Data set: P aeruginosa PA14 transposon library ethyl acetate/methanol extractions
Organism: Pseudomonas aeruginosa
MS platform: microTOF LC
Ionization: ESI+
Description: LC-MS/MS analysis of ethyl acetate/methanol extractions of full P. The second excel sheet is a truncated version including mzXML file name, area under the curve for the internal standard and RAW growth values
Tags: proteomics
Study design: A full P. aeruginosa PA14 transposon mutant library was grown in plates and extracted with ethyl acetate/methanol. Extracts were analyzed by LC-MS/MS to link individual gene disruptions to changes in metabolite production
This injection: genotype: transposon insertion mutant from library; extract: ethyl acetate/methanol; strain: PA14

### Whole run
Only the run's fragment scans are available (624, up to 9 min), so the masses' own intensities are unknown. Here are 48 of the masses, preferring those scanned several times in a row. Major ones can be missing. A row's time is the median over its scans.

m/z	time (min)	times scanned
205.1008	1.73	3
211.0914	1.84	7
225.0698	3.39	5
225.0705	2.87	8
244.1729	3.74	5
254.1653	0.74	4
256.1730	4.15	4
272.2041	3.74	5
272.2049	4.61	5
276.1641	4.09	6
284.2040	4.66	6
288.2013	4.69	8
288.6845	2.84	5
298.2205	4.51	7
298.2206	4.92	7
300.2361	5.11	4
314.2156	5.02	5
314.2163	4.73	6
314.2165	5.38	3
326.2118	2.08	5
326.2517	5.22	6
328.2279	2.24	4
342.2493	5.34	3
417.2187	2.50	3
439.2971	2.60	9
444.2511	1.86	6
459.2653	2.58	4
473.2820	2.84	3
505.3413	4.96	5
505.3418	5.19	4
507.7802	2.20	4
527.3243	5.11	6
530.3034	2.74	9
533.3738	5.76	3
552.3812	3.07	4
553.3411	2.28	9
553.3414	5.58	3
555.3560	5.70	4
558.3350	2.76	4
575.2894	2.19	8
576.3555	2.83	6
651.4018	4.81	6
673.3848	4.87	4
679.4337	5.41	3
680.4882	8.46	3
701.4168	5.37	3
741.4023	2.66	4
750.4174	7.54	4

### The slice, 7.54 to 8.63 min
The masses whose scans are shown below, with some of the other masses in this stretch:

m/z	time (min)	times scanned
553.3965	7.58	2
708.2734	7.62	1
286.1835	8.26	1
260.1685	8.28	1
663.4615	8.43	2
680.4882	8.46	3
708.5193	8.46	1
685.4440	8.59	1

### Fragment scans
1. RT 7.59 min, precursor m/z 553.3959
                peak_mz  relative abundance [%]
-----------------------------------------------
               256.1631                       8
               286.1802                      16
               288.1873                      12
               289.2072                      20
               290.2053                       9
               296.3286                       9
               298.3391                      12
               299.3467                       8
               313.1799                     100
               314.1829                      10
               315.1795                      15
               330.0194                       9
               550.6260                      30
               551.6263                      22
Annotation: Ion formula probably C30H58NaO5S+. This scan alone may not settle the call.

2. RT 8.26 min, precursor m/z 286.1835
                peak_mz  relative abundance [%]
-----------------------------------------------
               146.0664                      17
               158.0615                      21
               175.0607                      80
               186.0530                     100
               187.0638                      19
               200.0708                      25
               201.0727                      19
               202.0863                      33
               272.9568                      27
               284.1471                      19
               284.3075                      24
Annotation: Ion formula probably C18H24NO2+. Confidence 0.74.
Peaks:
- 158.0615 C10H8NO+ (loss of C8H16O)
- 186.0530 C11H8NO2+ (loss of C7H16)
- 200.0708 C12H10NO2+ (loss of C6H14)
- 202.0863 C12H12NO2+ (loss of C6H12)

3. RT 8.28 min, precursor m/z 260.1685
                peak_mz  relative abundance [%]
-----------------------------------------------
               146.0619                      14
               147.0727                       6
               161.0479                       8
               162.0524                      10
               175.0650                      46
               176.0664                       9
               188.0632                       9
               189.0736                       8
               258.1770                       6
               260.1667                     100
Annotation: Probably not a sample metabolite as such: calcium adduct ion, CaC15H26N+. This scan alone may not settle the call. Confidence 0.70.

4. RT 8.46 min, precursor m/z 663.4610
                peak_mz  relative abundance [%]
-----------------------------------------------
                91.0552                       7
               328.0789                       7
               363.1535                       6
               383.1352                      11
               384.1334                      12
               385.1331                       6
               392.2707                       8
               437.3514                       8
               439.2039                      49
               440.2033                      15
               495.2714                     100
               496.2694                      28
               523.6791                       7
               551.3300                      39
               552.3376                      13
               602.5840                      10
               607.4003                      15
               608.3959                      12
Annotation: [M+H]+ of C42H63O4P, probably Tris(2,4-di-tert-butylphenyl)phosphate, CC(C)(C)c1ccc(OP(=O)(Oc2ccc(C(C)(C)C)cc2C(C)(C)C)Oc2ccc(C(C)(C)C)cc2C(C)(C)C)c(C(C)(C)C)c1. Confidence 0.80. Likely class: Organic phosphoric acids and derivatives.
Peaks:
- 91.0552 C7H7+
- 439.2039 C26H32O4P+
- 495.2714 C30H40O4P+ (loss of C12H24)
- 551.3300 C34H48O4P+ (loss of C8H16)
Candidates for C42H63O4P [M+H]+, with the chance of each:
- Tris(2,4-di-tert-butylphenyl)phosphate, CC(C)(C)c1ccc(OP(=O)(Oc2ccc(C(C)(C)C)cc2C(C)(C)C)Oc2ccc(C(C)(C)C)cc2C(C)(C)C)c(C(C)(C)C)c1: 0.80
- not listed: 0.20

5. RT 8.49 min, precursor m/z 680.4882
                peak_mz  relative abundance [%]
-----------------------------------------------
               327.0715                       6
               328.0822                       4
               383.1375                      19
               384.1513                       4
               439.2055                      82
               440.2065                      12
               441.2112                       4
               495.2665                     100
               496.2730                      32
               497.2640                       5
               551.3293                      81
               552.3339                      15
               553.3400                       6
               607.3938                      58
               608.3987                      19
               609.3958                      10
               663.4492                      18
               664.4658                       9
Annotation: Appears at about the same time as scan 4, and together they fit one molecule, C42H63O4P, as [M+H]+ there and [M+NH4]+ here. [M+NH4]+ of C42H63O4P, probably Tris(2,4-di-tert-butylphenyl)phosphate, CC(C)(C)c1ccc(OP(=O)(Oc2ccc(C(C)(C)C)cc2C(C)(C)C)Oc2ccc(C(C)(C)C)cc2C(C)(C)C)c(C(C)(C)C)c1. Confidence 0.84. Likely class: Organic phosphoric acids and derivatives.
Peaks:
- 383.1375 C22H24O4P+
- 439.2055 C26H32O4P+
- 495.2665 C30H40O4P+ (loss of C12H27N)
- 551.3293 C34H48O4P+ (loss of C8H19N)
- 607.3938 C38H56O4P+ (loss of C4H11N)
- 663.4492 C42H64O4P+ (loss of NH3)
Candidates for C42H63O4P [M+NH4]+, with the chance of each:
- Tris(2,4-di-tert-butylphenyl)phosphate, CC(C)(C)c1ccc(OP(=O)(Oc2ccc(C(C)(C)C)cc2C(C)(C)C)Oc2ccc(C(C)(C)C)cc2C(C)(C)C)c(C(C)(C)C)c1: 0.84
- not listed: 0.16

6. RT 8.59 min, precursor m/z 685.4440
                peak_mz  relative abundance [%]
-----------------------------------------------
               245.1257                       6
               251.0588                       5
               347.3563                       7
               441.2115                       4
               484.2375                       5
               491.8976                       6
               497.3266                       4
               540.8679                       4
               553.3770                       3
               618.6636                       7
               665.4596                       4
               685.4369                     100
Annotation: Ion formula probably C42H63NaO4P+. Another ion of the same compound would help confirm this.

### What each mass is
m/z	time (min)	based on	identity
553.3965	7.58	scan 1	tentatively C30H58NaO5S+
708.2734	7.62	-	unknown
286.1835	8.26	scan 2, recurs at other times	tentatively C18H24NO2+ (perhaps background, or a peak's tail)
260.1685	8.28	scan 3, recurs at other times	probably a calcium adduct ion (perhaps background, or a peak's tail)
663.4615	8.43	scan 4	likely Tris(2,4-di-tert-butylphenyl)phosphate, C42H63O4P [M+H]+, usually a lab contaminant
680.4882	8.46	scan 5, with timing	probably [M+NH4]+ of the molecule that gives 663.4615 (likely Tris(2,4-di-tert-butylphenyl)phosphate), usually a lab contaminant
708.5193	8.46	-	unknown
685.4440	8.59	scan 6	tentatively C42H63NaO4P+

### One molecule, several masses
- At 8.43 min, 2 masses probably come from one molecule, likely Tris(2,4-di-tert-butylphenyl)phosphate (C42H63O4P), usually a lab contaminant: 663.4615 [M+H]+ and 680.4882 [M+NH4]+.